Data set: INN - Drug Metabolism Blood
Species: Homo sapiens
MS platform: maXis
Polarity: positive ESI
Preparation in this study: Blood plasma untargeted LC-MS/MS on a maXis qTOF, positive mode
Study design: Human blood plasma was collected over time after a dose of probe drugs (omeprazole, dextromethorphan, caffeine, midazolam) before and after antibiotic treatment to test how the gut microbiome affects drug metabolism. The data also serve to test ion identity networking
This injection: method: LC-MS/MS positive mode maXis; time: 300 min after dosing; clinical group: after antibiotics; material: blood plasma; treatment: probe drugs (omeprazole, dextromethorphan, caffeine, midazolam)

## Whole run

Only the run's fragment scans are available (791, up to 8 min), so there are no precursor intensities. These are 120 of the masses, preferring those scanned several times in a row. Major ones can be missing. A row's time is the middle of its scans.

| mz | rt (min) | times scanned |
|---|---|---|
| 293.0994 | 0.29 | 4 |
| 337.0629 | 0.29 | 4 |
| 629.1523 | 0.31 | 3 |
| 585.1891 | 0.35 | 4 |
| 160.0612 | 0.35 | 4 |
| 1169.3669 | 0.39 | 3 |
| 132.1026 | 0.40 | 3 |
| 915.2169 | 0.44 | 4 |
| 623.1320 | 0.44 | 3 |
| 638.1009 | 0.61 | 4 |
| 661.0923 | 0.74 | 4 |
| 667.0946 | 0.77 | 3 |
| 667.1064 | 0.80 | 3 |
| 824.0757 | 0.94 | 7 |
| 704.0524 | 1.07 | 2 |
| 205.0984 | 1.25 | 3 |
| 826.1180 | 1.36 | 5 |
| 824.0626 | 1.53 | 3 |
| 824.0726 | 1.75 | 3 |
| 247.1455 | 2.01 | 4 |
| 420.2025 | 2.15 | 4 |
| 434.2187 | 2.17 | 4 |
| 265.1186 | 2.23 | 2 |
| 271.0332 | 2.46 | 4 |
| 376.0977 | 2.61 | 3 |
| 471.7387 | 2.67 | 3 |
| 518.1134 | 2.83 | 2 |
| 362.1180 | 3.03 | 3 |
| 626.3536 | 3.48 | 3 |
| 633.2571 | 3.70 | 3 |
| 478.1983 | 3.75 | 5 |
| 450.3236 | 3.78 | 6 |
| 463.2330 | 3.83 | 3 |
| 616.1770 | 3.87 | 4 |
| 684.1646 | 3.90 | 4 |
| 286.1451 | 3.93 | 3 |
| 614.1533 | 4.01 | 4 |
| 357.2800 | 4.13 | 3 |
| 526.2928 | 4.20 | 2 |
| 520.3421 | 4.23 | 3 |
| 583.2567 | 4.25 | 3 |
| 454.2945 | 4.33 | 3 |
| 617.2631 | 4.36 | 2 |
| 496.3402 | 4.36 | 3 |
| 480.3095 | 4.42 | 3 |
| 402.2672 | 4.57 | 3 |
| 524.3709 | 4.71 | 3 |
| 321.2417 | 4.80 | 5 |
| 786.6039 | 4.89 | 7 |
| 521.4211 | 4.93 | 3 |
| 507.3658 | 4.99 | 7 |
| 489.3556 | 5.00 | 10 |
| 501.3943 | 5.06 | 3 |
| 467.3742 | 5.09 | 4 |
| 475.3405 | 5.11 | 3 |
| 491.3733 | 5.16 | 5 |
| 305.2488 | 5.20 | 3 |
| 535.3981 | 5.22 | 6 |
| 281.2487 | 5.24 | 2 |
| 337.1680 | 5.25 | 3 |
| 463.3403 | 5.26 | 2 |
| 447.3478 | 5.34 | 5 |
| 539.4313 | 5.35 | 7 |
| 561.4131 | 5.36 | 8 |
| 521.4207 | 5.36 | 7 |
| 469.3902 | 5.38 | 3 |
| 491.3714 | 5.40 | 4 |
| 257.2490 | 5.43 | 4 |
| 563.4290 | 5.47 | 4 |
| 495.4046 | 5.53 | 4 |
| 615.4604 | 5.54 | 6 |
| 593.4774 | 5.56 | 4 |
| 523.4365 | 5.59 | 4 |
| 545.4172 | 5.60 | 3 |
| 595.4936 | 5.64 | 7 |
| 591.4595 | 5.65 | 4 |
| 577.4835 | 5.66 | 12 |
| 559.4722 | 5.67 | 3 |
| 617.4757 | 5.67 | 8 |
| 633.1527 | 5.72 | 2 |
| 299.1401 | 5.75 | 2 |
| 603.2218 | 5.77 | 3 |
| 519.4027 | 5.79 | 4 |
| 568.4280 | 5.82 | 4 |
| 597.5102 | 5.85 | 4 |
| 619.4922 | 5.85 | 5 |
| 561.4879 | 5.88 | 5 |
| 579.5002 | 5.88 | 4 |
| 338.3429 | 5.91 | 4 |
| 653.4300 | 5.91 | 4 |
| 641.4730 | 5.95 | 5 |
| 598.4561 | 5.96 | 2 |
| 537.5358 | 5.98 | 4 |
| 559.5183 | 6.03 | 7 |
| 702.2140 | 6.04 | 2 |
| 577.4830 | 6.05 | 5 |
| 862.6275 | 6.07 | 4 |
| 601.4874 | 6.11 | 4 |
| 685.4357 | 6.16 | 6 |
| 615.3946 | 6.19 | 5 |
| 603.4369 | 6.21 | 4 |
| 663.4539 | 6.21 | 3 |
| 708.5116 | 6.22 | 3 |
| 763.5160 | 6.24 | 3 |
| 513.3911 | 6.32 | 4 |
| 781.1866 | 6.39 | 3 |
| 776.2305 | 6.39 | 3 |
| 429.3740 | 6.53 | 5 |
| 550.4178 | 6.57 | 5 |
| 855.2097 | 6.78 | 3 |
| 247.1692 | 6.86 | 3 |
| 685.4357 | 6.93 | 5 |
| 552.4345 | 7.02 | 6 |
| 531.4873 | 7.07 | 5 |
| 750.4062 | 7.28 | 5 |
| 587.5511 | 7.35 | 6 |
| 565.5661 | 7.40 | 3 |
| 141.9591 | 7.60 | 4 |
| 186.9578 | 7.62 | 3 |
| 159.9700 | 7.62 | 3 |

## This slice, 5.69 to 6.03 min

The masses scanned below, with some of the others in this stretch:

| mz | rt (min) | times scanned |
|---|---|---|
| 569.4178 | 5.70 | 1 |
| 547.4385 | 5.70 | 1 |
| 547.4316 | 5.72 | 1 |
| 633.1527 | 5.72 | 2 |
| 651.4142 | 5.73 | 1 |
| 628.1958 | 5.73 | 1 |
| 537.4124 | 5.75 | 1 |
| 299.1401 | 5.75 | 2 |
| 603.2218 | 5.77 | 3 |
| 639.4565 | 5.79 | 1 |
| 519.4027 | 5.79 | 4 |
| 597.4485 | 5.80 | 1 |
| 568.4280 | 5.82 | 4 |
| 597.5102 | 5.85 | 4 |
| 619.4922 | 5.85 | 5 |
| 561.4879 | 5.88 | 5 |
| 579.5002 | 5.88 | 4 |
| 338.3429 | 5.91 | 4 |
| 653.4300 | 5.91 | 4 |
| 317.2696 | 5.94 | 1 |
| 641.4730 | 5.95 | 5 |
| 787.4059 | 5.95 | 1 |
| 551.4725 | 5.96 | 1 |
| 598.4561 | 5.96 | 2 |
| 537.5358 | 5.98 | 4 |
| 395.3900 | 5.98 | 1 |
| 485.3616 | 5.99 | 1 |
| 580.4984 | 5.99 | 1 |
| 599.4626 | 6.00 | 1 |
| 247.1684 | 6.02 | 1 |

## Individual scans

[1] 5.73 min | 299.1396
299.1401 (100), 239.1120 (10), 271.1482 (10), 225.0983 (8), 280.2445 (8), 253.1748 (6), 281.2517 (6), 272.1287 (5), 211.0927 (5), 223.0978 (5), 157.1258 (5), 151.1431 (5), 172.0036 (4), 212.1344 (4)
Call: Best ion formula, uncertain: C17H19N2O3+. This scan alone may not settle the call.

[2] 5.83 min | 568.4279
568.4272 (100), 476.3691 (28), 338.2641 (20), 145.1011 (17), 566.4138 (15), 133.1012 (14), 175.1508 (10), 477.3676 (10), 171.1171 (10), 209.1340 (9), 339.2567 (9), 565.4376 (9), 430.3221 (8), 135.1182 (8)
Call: Mass differences fit C3H9NO2 to 477.3676. Low-mass fragments fit 135.1182 C10H15+.

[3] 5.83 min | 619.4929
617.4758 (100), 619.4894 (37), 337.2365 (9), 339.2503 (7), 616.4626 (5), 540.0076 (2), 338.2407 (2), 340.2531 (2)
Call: Best ion formula, uncertain: C36H68NaO6+. Another ion of the same compound would help confirm this.

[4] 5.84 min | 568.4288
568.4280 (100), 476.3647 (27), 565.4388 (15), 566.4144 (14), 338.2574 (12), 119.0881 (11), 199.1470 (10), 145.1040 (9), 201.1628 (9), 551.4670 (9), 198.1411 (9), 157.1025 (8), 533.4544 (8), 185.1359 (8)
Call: Unknown.

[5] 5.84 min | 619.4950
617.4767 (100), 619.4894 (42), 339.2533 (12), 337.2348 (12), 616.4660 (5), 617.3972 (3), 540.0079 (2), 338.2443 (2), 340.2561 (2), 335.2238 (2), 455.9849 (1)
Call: Best ion formula, uncertain: C36H68NaO6+. Another ion of the same compound would help confirm this.

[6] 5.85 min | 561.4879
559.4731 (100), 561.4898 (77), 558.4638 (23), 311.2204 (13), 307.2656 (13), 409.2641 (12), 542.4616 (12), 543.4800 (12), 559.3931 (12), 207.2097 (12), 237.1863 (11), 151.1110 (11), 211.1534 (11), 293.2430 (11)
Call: Best ion formula, uncertain: C36H65O4+.

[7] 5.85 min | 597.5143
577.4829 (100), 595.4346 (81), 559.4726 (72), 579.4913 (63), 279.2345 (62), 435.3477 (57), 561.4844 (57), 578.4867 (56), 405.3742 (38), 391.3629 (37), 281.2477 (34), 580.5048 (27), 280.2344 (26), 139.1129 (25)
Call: Best ion formula, uncertain: C36H69O6+. This scan alone may not settle the call.

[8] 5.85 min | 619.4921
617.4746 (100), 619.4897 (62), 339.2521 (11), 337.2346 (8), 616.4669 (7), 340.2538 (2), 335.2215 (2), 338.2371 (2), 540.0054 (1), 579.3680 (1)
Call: Best ion formula, uncertain: C36H68NaO6+. Another ion of the same compound would help confirm this.

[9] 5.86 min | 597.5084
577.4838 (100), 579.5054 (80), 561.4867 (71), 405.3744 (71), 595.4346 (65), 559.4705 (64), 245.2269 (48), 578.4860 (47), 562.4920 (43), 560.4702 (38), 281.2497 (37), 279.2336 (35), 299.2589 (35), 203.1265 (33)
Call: Best ion formula, uncertain: C36H69O6+. This scan alone may not settle the call. (p = 0.76).
Annotated peaks:
  m/z 203.1265 C10H19O4+
  m/z 245.2269 C18H29+
  m/z 279.2336 C18H31O2+
  m/z 281.2497 C18H33O2+
  m/z 299.2589 C18H35O3+
  m/z 405.3744 C27H49O2+ (C9H20O4 lost)
  m/z 561.4867 C36H65O4+ (2 H2O lost)
  m/z 579.5054 C36H67O5+ (H2O lost)

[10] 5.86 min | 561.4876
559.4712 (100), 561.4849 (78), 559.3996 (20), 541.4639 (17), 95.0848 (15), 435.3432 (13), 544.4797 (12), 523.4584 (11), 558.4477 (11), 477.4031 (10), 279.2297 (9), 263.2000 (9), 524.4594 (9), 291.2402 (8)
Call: Best ion formula, uncertain: C36H65O4+. This scan alone may not settle the call.

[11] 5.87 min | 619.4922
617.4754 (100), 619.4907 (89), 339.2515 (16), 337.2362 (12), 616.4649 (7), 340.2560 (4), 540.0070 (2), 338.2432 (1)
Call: Best ion formula, uncertain: C36H68NaO6+. Another ion of the same compound would help confirm this.

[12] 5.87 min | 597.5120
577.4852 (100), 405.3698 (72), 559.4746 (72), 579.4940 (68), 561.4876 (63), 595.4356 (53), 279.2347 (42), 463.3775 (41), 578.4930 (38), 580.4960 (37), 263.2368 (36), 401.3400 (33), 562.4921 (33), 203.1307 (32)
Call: Best ion formula, uncertain: C36H69O6+. This scan alone may not settle the call. (p = 0.77).
Annotated peaks:
  m/z 263.2368 C18H31O+
  m/z 279.2347 C18H31O2+
  m/z 405.3698 C27H49O2+ (C9H20O4 lost)
  m/z 561.4876 C36H65O4+ (2 H2O lost)
  m/z 579.4940 C36H67O5+ (H2O lost)

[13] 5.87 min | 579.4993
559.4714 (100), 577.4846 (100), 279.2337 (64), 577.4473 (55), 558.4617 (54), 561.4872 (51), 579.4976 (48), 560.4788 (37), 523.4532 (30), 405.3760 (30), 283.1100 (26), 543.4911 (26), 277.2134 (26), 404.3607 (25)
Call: Best ion formula, uncertain: C36H67O5+.

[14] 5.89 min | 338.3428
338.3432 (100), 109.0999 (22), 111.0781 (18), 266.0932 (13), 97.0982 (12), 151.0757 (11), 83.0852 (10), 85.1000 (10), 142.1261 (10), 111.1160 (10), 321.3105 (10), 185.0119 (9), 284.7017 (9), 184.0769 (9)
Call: Low-mass fragments fit 111.1160 C8H15+, 85.1000 C6H13+, 83.0852 C6H11+.

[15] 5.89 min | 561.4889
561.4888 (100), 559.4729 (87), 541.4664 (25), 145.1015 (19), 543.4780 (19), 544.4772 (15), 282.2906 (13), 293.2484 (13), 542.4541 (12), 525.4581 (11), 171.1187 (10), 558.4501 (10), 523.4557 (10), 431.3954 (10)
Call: Best ion formula, uncertain: C36H65O4+.

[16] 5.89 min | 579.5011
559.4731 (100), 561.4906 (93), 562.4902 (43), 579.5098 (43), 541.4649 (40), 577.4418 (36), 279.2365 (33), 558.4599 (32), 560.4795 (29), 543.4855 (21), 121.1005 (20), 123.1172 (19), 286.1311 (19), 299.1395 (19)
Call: Best ion formula, uncertain: C36H67O5+.

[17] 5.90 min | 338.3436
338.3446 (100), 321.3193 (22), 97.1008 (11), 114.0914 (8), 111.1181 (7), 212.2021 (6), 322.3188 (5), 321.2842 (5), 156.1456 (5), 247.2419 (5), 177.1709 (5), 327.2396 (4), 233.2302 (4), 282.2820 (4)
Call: Likely the lipid FA 22:1 amide (C22H43NO, [M+H]+). (p = 0.74).
Annotated peaks:
  m/z 97.1008 C7H13+
  m/z 111.1181 C8H15+
  m/z 114.0914 C6H12NO+
  m/z 212.2021 C13H26NO+ (C9H18 lost)
  m/z 282.2820 C18H36NO+ (C4H8 lost)
  m/z 321.3193 C22H41O+ (NH3 lost)
  m/z 338.3446 C22H44NO+ precursor

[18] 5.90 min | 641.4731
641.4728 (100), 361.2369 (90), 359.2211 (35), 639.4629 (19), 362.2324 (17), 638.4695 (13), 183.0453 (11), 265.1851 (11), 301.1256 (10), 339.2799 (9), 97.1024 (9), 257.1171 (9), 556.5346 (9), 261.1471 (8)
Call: Best ion formula, uncertain: C40H65O6+. This scan alone may not settle the call. (p = 0.65).
Annotated peaks:
  m/z 97.1024 C7H13+
  m/z 183.0453 C12H7O2+
  m/z 257.1171 C16H17O3+
  m/z 261.1471 C16H21O3+
  m/z 301.1256 C21H17O2+
  m/z 359.2211 C22H31O4+
  m/z 361.2369 C22H33O4+
  m/z 641.4728 C40H65O6+ precursor

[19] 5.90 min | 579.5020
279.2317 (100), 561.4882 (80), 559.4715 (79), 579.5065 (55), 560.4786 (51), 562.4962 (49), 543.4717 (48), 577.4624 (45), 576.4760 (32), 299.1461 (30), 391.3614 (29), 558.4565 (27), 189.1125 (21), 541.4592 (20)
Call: Best ion formula, uncertain: C36H67O5+. This scan alone may not settle the call. (p = 0.72).
Annotated peaks:
  m/z 189.1125 C9H17O4+
  m/z 279.2317 C18H31O2+
  m/z 391.3614 C26H47O2+ (C10H20O3 lost)
  m/z 543.4717 C36H63O3+ (2 H2O lost)
  m/z 561.4882 C36H65O4+ (H2O lost)

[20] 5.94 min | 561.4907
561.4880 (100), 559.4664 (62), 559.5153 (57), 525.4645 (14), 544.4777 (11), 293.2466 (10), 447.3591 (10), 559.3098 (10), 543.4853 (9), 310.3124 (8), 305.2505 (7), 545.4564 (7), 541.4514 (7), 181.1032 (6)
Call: Best ion formula, uncertain: C36H65O4+. This scan alone may not settle the call. Much of the strong signal is not assigned to this ion.

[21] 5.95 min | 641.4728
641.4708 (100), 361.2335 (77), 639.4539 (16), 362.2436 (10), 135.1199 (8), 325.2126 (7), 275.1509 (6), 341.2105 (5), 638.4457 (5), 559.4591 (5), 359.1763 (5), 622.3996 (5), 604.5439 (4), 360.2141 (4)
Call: Best ion formula, uncertain: C40H65O6+. This scan alone may not settle the call.

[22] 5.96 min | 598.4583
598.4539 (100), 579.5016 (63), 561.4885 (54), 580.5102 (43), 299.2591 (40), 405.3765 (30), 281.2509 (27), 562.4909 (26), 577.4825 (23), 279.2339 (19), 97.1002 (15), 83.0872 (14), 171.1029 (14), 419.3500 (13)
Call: Low-mass fragments fit 97.1002 C7H13+, 83.0872 C6H11+.

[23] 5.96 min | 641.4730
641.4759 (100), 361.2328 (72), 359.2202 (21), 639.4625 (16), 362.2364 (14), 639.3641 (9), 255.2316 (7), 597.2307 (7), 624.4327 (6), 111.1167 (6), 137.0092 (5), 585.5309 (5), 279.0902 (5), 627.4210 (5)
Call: Best ion formula, uncertain: C40H65O6+. This scan alone may not settle the call.

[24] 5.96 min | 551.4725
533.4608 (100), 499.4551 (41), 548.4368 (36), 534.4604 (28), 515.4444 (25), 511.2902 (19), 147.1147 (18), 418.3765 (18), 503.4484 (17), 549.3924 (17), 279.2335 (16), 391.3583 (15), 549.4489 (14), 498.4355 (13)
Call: Best ion formula, uncertain: C34H63O5+. This scan alone may not settle the call. (p = 0.68).
Annotated peaks:
  m/z 279.2335 C18H31O2+
  m/z 391.3583 C26H47O2+ (C8H16O3 lost)
  m/z 503.4484 C33H59O3+ (CH4O2 lost)
  m/z 515.4444 C34H59O3+ (2 H2O lost)
  m/z 533.4608 C34H61O4+ (H2O lost)

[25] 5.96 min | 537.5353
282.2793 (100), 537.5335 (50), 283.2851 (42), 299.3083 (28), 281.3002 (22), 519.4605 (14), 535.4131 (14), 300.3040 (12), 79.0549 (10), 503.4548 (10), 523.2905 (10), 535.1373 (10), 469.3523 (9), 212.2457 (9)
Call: [M+H]+ of C34H68N2O2; a weak lead is N-[2-(hexadecanoylamino)ethyl]hexadecanamide, CCCCCCCCCCCCCCCC(=O)NCCNC(=O)CCCCCCCCCCCCCCC or something close to it. (p = 0.63). Class: Fatty Acyls. This scan alone may not settle the call.
Annotated peaks:
  m/z 79.0549 C6H7+
  m/z 282.2793 C18H36NO+
  m/z 299.3083 C18H39N2O+
  m/z 537.5335 C34H69N2O2+ precursor

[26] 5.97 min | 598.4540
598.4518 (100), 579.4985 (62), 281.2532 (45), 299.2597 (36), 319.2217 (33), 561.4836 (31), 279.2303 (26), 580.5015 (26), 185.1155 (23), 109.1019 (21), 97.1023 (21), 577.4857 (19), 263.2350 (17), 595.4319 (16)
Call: Low-mass fragments fit 109.1019 C8H13+, 97.1023 C7H13+.

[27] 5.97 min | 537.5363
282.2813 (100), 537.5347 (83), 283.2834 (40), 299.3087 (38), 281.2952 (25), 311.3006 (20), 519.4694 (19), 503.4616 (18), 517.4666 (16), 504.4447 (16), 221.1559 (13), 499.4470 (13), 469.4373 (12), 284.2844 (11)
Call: Best ion formula, uncertain: C34H69N2O2+. (p = 0.56).
Annotated peaks:
  m/z 221.1559 C14H21O2+
  m/z 281.2952 C18H37N2+
  m/z 282.2813 C18H36NO+
  m/z 299.3087 C18H39N2O+
  m/z 537.5347 C34H69N2O2+ precursor
Ranked candidates for C34H68N2O2 [M+H]+:
  32% N-[2-(hexadecanoylamino)ethyl]hexadecanamide, CCCCCCCCCCCCCCCC(=O)NCCNC(=O)CCCCCCCCCCCCCCC
  68% something else

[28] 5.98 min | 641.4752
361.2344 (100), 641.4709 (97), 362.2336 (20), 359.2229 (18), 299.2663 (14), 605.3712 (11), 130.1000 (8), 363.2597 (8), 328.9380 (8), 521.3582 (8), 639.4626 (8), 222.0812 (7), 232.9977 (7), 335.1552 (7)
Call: Best ion formula, uncertain: C40H65O6+. This scan alone may not settle the call. (p = 0.69).
Annotated peaks:
  m/z 359.2229 C22H31O4+
  m/z 361.2344 C22H33O4+

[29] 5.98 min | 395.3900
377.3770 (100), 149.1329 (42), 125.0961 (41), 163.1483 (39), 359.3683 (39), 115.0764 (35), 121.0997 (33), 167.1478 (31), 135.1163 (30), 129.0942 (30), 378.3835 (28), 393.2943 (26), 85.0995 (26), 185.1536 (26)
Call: Best ion formula, uncertain: C26H51O2+. This scan alone may not settle the call. (p = 0.84).
Annotated peaks:
  m/z 85.0995 C6H13+
  m/z 115.0764 C6H11O2+
  m/z 121.0997 C9H13+
  m/z 125.0961 C8H13O+
  m/z 135.1163 C10H15+
  m/z 149.1329 C11H17+
  m/z 163.1483 C12H19+
  m/z 185.1536 C11H21O2+
  m/z 359.3683 C26H47+ (2 H2O lost)
  m/z 377.3770 C26H49O+ (H2O lost)

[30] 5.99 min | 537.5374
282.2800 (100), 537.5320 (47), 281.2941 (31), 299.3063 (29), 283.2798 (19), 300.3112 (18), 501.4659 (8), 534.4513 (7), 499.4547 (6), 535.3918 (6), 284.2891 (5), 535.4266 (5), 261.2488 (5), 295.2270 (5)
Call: [M+H]+ of C34H68N2O2; a weak lead is N-[2-(hexadecanoylamino)ethyl]hexadecanamide, CCCCCCCCCCCCCCCC(=O)NCCNC(=O)CCCCCCCCCCCCCCC or something close to it. (p = 0.63). Class: Fatty Acyls. This scan alone may not settle the call.
Annotated peaks:
  m/z 281.2941 C18H37N2+
  m/z 282.2800 C18H36NO+
  m/z 299.3063 C18H39N2O+
  m/z 537.5320 C34H69N2O2+ precursor

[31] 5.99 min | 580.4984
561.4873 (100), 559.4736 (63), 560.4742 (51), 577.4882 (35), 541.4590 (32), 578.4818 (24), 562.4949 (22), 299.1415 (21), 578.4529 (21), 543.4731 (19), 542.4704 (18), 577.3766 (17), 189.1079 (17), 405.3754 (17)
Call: Best ion formula, uncertain: C36H67O5+. What was isolated is the M+1 isotope of that ion.

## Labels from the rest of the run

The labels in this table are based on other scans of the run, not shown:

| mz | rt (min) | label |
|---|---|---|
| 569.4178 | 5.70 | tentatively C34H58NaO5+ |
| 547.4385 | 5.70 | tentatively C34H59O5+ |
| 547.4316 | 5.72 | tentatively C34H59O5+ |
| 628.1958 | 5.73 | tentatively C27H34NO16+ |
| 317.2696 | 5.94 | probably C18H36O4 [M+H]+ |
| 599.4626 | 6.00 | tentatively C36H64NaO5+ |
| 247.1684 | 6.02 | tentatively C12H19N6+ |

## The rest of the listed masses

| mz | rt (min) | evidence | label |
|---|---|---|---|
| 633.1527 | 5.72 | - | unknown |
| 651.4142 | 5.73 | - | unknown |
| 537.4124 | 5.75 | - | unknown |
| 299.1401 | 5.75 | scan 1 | tentatively C17H19N2O3+ |
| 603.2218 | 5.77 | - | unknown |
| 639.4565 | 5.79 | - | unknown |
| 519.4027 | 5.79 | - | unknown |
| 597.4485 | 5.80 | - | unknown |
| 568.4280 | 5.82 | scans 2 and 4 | unknown |
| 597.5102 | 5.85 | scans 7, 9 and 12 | tentatively C36H69O6+ |
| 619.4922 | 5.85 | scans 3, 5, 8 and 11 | tentatively C36H68NaO6+ |
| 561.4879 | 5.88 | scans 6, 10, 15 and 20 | tentatively C36H65O4+ |
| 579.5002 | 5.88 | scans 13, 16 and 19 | tentatively C36H67O5+ |
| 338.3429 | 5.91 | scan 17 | likely FA 22:1 amide, C22H43NO [M+H]+, usually a lab contaminant |
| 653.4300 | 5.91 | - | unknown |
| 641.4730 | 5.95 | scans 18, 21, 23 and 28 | tentatively C40H65O6+ |
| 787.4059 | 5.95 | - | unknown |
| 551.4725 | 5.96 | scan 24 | tentatively C34H63O5+ |
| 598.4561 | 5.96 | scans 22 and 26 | unknown |
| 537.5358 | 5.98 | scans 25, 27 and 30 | tentatively N-[2-(hexadecanoylamino)ethyl]hexadecanamide or an isomer, C34H68N2O2 [M+H]+, usually a lab contaminant |
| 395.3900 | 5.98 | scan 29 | tentatively C26H51O2+ |
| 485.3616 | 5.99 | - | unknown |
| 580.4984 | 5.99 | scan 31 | perhaps an isotope peak of C36H67O5+ |